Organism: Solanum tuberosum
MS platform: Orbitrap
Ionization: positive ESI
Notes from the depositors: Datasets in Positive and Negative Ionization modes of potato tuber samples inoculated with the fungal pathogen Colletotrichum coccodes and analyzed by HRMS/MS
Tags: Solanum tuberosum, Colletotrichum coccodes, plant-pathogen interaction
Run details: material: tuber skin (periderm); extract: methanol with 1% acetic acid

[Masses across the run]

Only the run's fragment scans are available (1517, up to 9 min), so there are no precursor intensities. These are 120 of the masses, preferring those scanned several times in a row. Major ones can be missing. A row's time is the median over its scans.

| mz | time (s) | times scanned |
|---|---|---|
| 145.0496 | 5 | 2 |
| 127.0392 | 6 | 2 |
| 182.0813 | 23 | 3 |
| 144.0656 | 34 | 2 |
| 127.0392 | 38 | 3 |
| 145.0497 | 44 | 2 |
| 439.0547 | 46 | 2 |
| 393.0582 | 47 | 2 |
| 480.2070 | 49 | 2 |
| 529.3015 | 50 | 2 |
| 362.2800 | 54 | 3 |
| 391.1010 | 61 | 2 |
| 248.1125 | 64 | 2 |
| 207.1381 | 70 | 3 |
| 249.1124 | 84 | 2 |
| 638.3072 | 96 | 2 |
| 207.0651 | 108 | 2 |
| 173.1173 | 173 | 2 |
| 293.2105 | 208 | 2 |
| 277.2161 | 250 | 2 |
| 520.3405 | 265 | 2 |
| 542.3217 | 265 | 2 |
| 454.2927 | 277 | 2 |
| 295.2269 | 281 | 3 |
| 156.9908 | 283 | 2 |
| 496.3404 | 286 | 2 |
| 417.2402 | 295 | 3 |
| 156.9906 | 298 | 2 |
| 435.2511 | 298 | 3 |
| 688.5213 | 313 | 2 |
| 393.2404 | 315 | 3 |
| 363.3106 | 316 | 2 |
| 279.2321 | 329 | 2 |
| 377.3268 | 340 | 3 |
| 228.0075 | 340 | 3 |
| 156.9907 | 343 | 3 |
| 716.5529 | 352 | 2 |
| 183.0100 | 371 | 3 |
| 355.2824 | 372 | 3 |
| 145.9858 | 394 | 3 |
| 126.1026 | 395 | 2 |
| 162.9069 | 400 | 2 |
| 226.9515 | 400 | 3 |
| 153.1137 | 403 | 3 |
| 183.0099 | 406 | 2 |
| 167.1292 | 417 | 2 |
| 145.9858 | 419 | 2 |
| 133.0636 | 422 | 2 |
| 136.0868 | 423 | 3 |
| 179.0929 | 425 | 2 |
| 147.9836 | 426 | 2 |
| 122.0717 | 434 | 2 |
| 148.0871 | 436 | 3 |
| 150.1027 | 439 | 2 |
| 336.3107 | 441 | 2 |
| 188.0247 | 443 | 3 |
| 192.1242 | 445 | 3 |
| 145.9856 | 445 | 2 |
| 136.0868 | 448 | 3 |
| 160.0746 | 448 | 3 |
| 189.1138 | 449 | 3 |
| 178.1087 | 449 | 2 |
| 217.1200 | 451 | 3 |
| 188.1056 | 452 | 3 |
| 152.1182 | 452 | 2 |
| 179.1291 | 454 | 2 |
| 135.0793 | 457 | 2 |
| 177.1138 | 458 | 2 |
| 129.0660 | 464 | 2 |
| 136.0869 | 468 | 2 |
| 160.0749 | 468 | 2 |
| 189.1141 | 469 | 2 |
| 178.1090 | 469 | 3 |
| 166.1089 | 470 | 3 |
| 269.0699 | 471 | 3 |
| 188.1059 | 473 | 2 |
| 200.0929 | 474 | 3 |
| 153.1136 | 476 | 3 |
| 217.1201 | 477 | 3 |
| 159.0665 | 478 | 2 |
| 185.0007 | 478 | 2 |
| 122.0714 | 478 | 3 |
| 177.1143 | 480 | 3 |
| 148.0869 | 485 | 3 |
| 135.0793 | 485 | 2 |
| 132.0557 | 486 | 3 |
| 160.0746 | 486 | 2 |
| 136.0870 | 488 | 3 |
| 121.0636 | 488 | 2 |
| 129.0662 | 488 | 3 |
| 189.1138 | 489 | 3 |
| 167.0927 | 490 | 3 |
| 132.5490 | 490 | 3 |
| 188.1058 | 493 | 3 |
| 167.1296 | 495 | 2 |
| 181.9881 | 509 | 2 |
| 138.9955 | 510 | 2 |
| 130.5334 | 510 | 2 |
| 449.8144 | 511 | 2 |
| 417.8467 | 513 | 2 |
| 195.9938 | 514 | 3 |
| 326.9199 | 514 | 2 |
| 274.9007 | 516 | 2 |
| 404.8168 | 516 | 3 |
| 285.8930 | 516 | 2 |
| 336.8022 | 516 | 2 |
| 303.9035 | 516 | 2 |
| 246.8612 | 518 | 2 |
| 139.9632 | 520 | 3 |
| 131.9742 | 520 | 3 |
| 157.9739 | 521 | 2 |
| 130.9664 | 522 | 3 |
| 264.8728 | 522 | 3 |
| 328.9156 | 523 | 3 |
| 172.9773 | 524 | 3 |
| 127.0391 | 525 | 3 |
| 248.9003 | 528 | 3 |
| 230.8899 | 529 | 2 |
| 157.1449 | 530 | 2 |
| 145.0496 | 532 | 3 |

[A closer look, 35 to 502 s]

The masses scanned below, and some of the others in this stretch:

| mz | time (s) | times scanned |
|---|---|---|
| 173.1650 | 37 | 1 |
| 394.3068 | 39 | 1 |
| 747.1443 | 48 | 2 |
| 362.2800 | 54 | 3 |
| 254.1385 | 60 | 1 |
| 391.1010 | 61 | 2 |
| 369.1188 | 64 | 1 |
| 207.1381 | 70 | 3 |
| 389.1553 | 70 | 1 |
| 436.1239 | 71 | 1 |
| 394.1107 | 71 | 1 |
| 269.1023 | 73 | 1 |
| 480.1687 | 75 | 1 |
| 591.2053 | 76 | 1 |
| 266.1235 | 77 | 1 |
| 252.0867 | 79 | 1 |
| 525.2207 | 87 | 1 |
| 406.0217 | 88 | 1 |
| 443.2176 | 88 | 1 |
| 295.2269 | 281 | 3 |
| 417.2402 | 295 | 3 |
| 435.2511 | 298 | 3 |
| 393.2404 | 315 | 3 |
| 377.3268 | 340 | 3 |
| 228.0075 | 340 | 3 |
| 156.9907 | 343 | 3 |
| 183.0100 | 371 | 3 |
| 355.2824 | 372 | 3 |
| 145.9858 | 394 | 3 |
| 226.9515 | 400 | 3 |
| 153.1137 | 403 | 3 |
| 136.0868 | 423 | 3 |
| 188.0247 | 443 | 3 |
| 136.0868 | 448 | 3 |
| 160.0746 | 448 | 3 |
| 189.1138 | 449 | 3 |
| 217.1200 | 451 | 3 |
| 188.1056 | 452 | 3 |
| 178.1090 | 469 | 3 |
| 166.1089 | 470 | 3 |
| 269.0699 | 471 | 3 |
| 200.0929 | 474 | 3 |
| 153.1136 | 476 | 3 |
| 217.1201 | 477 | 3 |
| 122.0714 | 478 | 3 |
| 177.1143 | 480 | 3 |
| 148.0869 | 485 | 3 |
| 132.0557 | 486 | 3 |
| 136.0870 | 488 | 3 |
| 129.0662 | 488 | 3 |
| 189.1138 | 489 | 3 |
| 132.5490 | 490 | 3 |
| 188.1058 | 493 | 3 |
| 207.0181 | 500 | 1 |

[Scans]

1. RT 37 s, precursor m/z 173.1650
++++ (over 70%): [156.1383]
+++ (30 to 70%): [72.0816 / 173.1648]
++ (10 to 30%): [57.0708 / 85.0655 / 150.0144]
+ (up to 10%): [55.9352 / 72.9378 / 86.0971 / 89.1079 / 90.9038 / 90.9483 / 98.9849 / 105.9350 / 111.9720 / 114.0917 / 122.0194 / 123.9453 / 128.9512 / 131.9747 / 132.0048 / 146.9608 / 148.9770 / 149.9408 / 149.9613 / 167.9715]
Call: C9H21N2O+; most likely C9H20N2O as [M+H]+. No structure assigned. Estimated probability 0.99. Class: Carboximidic acids and derivatives.
Annotated peaks:
m/z 57.0708 C4H9+
m/z 72.0816 C4H10N+
m/z 85.0655 C5H9O+ (C4H12N2 lost)
m/z 114.0917 C6H12NO+ (C3H9N lost)
m/z 156.1383 C9H18NO+ (NH3 lost)
m/z 173.1648 precursor

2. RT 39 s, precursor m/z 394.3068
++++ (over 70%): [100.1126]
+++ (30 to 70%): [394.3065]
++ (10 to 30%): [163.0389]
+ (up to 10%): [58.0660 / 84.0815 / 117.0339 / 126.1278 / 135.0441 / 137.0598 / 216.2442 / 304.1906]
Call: Ion C22H40N3O3+; neutral C22H39N3O3, RDBE 5; structure open.
Annotated peaks:
m/z 100.1126 C6H14N+
m/z 163.0389 C9H7O3+
m/z 394.3065 precursor

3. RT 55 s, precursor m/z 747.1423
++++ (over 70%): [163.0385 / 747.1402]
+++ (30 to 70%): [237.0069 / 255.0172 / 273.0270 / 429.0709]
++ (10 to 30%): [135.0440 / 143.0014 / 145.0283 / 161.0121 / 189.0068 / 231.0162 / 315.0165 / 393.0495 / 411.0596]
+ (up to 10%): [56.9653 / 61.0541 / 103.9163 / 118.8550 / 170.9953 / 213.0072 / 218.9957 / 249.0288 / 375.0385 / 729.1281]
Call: Formula only (level 4): C36H20F2N8O9, [M+H]+.
Annotated peaks:
m/z 135.0440 C8H7O2+
m/z 143.0014 C5H2FNO3+•
m/z 145.0283 C9H5O2+
m/z 161.0121 C5H4FNO4+•
m/z 170.9953 C4FN4O3+
m/z 729.1281 C36H19F2N8O8+ (H2O lost)
m/z 747.1402 precursor

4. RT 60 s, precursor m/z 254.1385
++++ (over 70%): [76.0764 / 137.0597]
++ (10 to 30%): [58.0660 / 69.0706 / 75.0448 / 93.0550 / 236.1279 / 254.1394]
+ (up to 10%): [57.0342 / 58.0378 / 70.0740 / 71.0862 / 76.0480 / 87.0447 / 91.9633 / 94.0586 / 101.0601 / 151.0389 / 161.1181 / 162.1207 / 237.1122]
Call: C13H20NO4+; most likely C13H19NO4 as [M+H]+. No structure assigned. Estimated probability 1.00. Class: Phenols.
Annotated peaks:
m/z 57.0342 C3H5O+
m/z 58.0660 C3H8N+
m/z 69.0706 C5H9+
m/z 75.0448 C3H7O2+
m/z 76.0764 C3H10NO+
m/z 87.0447 C4H7O2+
m/z 93.0550 C3H9O3+
m/z 137.0597 C8H9O2+
m/z 151.0389 C8H7O3+
m/z 161.1181 C8H17O3+ (C5H3NO lost)
m/z 236.1279 C13H18NO3+ (H2O lost)
m/z 237.1122 C13H17O4+ (NH3 lost)
m/z 254.1394 precursor
Chance of each structure for C13H19NO4 [M+H]+:
COc1cc(CCC(=O)NCCCO)ccc1O (in silico): 0.20
not listed: 0.80

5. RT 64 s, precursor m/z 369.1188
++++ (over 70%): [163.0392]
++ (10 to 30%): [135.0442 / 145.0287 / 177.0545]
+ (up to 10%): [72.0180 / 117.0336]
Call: Composition C17H21O9+; not identified further. Estimated probability 0.99. Class: Cinnamic acids and derivatives.
Annotated peaks:
m/z 117.0336 C8H5O+
m/z 135.0442 C8H7O2+
m/z 145.0287 C9H5O2+
m/z 163.0392 C9H7O3+
m/z 177.0545 C10H9O3+

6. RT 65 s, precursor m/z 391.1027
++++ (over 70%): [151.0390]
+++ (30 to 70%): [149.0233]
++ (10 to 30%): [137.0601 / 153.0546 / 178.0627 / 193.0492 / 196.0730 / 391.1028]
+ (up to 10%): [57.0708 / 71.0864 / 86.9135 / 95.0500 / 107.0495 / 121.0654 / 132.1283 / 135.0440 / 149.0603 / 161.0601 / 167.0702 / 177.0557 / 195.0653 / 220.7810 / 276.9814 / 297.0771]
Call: Ion formula probably C19H19O9+. Estimated probability 0.65.
Annotated peaks:
m/z 57.0708 C4H9+
m/z 71.0864 C5H11+
m/z 95.0500 C6H7O+
m/z 107.0495 C7H7O+
m/z 121.0654 C8H9O+
m/z 135.0440 C8H7O2+
m/z 137.0601 C8H9O2+
m/z 149.0233 C8H5O3+
m/z 149.0603 C9H9O2+
m/z 151.0390 C8H7O3+
m/z 153.0546 C8H9O3+
m/z 161.0601 C10H9O2+
m/z 167.0702 C9H11O3+
m/z 177.0557 C10H9O3+
m/z 178.0627 C10H10O3+•
m/z 193.0492 C10H9O4+
m/z 195.0653 C10H11O4+
m/z 196.0730 C10H12O4+•
m/z 297.0771 C17H13O5+ (C2H6O4 lost)
m/z 391.1028 precursor

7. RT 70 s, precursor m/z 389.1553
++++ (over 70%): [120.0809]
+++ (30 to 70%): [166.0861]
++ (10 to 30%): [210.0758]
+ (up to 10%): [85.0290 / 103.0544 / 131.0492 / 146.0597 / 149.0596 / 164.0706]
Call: [M+NH4]+ of C16H21NO9; a weak lead is O=C(NC(Cc1ccccc1)C(=O)O)OC1OC(CO)C(O)C(O)C1O or something close to it. Estimated probability 0.61. Class: Carboxylic acids and derivatives.
Annotated peaks:
m/z 120.0809 C8H10N+
m/z 164.0706 C9H10NO2+
m/z 166.0861 C9H12NO2+
m/z 210.0758 C10H12NO4+

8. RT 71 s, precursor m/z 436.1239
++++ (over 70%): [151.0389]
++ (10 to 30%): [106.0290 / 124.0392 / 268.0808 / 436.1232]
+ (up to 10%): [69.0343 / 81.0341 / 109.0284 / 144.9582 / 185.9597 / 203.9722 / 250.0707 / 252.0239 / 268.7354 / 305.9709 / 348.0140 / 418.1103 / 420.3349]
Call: C20H22NO10+; most likely C20H21NO10 as [M+H]+. No structure assigned. Estimated probability 0.98.
Annotated peaks:
m/z 81.0341 C5H5O+
m/z 106.0290 C6H4NO+
m/z 109.0284 C6H5O2+
m/z 124.0392 C6H6NO2+
m/z 151.0389 C8H7O3+
m/z 250.0707 C12H12NO5+
m/z 436.1232 precursor

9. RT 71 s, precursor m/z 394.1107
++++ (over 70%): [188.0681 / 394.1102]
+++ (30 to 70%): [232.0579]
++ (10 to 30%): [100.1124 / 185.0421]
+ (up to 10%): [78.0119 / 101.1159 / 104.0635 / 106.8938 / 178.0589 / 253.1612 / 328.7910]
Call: Comes out with scan 7, and together they fit one molecule, C16H21NO9, as [M+NH4]+ there and [M+Na]+ here. The ion is then C16H21NNaO9+.
Annotated peaks:
m/z 100.1124 C6H14N+
m/z 185.0421 C6H10NaO5+
m/z 188.0681 C9H11NNaO2+
m/z 232.0579 C10H11NNaO4+
m/z 394.1102 precursor
Chance of each structure for C16H21NO9 [M+Na]+:
O=C(NC(Cc1ccccc1)C(=O)O)OC1OC(CO)C(O)C(O)C1O: 0.45
not listed: 0.55

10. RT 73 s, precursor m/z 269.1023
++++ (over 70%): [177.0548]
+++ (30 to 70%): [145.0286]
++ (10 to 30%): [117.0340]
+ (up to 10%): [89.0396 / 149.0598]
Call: [M+H]+ of C13H16O6; a weak lead is 1-feruloyl-glycerol, COc1cc(C=CC(=O)OCC(O)CO)ccc1O or something close to it. Estimated probability 0.51. Class: Cinnamic acids and derivatives.
Annotated peaks:
m/z 117.0340 C8H5O+
m/z 145.0286 C9H5O2+
m/z 149.0598 C9H9O2+
m/z 177.0548 C10H9O3+ (C3H8O3 lost)
Chance of each structure for C13H16O6 [M+H]+:
1-feruloyl-glycerol, COc1cc(C=CC(=O)OCC(O)CO)ccc1O: 0.42
not listed: 0.58

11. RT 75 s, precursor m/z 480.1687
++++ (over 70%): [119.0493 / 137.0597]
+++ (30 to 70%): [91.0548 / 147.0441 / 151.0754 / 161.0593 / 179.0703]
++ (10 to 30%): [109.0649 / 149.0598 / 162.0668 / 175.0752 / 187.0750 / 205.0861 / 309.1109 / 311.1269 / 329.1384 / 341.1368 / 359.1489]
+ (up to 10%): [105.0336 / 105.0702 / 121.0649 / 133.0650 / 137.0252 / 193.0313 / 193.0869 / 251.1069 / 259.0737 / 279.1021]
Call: Ion formula probably C23H30NO8S+. Estimated probability 0.79.
Annotated peaks:
m/z 91.0548 C7H7+
m/z 105.0336 C7H5O+
m/z 105.0702 C8H9+
m/z 109.0649 C7H9O+
m/z 119.0493 C8H7O+
m/z 121.0649 C8H9O+
m/z 133.0650 C9H9O+
m/z 137.0597 C8H9O2+
m/z 147.0441 C9H7O2+
m/z 149.0598 C9H9O2+
m/z 151.0754 C9H11O2+
m/z 161.0593 C10H9O2+
m/z 175.0752 C11H11O2+
m/z 179.0703 C10H11O3+
m/z 187.0750 C12H11O2+
m/z 193.0313 C10H9O2S+
m/z 193.0869 C11H13O3+
m/z 205.0861 C12H13O3+
m/z 251.1069 C17H15O2+
m/z 279.1021 C18H15O3+
m/z 329.1384 C19H21O5+
m/z 359.1489 C20H23O6+

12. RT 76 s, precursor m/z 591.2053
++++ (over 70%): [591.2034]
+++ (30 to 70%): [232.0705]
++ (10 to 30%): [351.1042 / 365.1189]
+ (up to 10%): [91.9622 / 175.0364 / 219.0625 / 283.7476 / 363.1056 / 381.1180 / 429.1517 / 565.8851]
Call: [M+Na]+ of C27H36O13; a weak lead is Citrusin B, COc1cc(C(O)C(CO)Oc2c(OC)cc(C=CCO)cc2OC)ccc1OC1OC(CO)C(O)C(O)C1O or something close to it. Estimated probability 0.60. Class: Lignan glycosides.
Annotated peaks:
m/z 175.0364 C8H8NaO3+
m/z 219.0625 C10H12NaO4+
m/z 232.0705 C11H13NaO4+•
m/z 363.1056 C16H20NaO8+
m/z 381.1180 C18H21O9+
m/z 429.1517 C21H26NaO8+
m/z 591.2034 precursor

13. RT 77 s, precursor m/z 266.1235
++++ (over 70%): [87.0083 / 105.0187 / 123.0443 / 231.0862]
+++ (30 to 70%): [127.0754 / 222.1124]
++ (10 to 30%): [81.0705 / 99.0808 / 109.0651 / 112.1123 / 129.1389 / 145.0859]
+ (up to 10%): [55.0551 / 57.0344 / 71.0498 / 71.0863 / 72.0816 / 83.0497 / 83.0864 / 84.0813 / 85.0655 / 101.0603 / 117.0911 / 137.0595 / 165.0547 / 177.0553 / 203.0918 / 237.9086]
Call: Ion formula probably C10H20NO7+. Estimated probability 0.88.
Annotated peaks:
m/z 55.0551 C4H7+
m/z 81.0705 C6H9+
m/z 83.0497 C5H7O+
m/z 83.0864 C6H11+
m/z 85.0655 C5H9O+
m/z 87.0083 C3H3O3+
m/z 99.0808 C6H11O+
m/z 105.0187 C3H5O4+
m/z 109.0651 C7H9O+
m/z 117.0911 C6H13O2+
m/z 123.0443 C7H7O2+
m/z 127.0754 C7H11O2+
m/z 137.0595 C8H9O2+
m/z 145.0859 C7H13O3+
m/z 165.0547 C9H9O3+
m/z 177.0553 C10H9O3+
m/z 203.0918 C9H15O5+ (CH5NO2 lost)
m/z 231.0862 C10H15O6+ (H2O + NH3 lost)

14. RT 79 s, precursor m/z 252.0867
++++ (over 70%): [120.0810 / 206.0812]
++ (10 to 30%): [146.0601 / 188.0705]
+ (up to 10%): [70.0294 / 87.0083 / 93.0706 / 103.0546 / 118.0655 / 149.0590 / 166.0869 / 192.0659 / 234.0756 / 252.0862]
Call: [M+H]+ of C12H13NO5, probably n-carboxyacetyl-d-phenylalanine, O=C(O)CC(=O)NC(Cc1ccccc1)C(=O)O. Estimated probability 0.75. Class: Carboxylic acids and derivatives.
Annotated peaks:
m/z 118.0655 C8H8N+
m/z 120.0810 C8H10N+ phenylalanine immonium
m/z 146.0601 C9H8NO+
m/z 188.0705 C11H10NO2+ (CH2O2 + H2O lost)
m/z 206.0812 C11H12NO3+ (CH2O2 lost)
m/z 252.0862 precursor
Chance of each structure for C12H13NO5 [M+H]+:
n-carboxyacetyl-d-phenylalanine, O=C(O)CC(=O)NC(Cc1ccccc1)C(=O)O: 0.75
not listed: 0.25

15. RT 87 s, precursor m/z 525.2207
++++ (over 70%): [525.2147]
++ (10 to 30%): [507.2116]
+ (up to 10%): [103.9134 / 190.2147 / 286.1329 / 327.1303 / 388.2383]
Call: Mass differences fit H2O to 507.2116. Candidate ion formulas, none certain: C26H34N2NaO8+ 0.12. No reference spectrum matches.

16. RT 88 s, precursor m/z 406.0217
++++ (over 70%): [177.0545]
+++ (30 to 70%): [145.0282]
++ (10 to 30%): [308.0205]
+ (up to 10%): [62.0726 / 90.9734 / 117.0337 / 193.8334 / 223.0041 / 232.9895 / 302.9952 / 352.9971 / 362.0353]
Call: Formula: undetermined. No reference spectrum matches.

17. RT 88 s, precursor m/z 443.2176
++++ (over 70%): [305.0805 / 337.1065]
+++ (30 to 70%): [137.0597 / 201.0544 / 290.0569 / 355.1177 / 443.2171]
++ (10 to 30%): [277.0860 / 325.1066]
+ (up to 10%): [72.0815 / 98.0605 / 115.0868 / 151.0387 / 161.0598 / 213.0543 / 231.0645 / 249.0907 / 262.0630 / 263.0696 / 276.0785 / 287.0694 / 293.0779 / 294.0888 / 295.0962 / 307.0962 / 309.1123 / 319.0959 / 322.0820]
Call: Ion formula probably C24H31N2O6+.

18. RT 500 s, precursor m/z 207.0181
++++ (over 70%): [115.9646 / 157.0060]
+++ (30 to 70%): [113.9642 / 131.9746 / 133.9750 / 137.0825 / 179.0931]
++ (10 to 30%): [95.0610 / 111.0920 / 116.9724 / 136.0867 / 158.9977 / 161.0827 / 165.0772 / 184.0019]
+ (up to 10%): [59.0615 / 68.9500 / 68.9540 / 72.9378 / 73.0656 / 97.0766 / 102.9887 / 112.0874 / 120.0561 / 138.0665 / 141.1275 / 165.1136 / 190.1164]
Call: Likely inorganic or metal-containing ion. A better scan would help confirm this. Estimated probability 0.78.

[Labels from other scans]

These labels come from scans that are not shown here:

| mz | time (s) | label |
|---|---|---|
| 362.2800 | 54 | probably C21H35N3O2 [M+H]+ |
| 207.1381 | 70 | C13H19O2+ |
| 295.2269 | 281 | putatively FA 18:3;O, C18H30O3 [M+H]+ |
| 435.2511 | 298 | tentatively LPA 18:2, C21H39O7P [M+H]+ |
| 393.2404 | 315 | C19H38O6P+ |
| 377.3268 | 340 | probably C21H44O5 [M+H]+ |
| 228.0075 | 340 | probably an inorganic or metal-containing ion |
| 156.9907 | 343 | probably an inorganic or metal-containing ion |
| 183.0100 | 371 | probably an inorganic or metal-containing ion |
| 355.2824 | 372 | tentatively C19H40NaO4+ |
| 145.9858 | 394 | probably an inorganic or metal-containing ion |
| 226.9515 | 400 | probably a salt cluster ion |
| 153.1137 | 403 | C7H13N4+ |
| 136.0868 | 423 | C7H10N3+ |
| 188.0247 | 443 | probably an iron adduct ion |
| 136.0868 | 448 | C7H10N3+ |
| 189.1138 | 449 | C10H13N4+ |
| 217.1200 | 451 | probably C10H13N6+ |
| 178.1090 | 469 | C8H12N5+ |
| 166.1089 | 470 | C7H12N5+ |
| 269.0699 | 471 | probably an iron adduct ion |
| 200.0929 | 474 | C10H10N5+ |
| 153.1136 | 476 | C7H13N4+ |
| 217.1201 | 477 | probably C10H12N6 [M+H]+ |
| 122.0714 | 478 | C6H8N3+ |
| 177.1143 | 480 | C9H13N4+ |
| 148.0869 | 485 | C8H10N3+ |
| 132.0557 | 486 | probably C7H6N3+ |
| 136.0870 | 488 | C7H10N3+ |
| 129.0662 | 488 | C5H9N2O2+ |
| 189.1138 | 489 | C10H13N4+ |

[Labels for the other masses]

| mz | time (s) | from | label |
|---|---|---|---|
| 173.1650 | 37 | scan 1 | probably C9H20N2O [M+H]+ |
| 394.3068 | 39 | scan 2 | C22H40N3O3+ |
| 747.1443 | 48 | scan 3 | probably C36H20F2N8O9 [M+H]+ |
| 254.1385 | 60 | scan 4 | probably C13H19NO4 [M+H]+ |
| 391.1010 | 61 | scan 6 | tentatively C19H19O9+ |
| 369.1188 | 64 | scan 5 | C17H21O9+ |
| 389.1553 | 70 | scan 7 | tentatively O=C(NC(Cc1ccccc1)C(=O)O)OC1OC(CO)C(O)C(O)C1O or an isomer, C16H21NO9 [M+NH4]+ |
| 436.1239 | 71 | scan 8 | probably C20H21NO10 [M+H]+ |
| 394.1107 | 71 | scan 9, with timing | probably [M+Na]+ of the molecule that gives 389.1553 (tentatively O=C(NC(Cc1ccccc1)C(=O)O)OC1OC(CO)C(O)C(O)C1O or an isomer) |
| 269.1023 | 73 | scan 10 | tentatively 1-feruloyl-glycerol or an isomer, C13H16O6 [M+H]+ |
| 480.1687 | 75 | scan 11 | tentatively C23H30NO8S+ |
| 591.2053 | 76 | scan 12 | tentatively Citrusin B or an isomer, C27H36O13 [M+Na]+ |
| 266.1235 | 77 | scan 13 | tentatively C10H20NO7+ |
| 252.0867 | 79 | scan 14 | likely n-carboxyacetyl-d-phenylalanine, C12H13NO5 [M+H]+ |
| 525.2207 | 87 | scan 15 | unassigned |
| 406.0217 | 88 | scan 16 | unassigned |
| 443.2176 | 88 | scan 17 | tentatively C24H31N2O6+ |
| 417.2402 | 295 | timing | probably [M+H-H2O]+ of the molecule that gives 435.2511 (tentatively LPA 18:2) |
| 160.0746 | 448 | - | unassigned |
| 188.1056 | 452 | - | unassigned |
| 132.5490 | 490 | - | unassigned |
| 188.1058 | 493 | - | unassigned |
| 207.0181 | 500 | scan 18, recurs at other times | probably an inorganic or metal-containing ion (perhaps background, or a peak's tail) |

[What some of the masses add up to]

- At 70 s, 2 masses probably come from one molecule, tentatively O=C(NC(Cc1ccccc1)C(=O)O)OC1OC(CO)C(O)C(O)C1O or an isomer (C16H21NO9): 389.1553 [M+NH4]+ and 394.1107 [M+Na]+.
- At 298 s, 2 masses probably come from one molecule, tentatively LPA 18:2 (C21H39O7P): 435.2511 [M+H]+ and 417.2402 [M+H-H2O]+.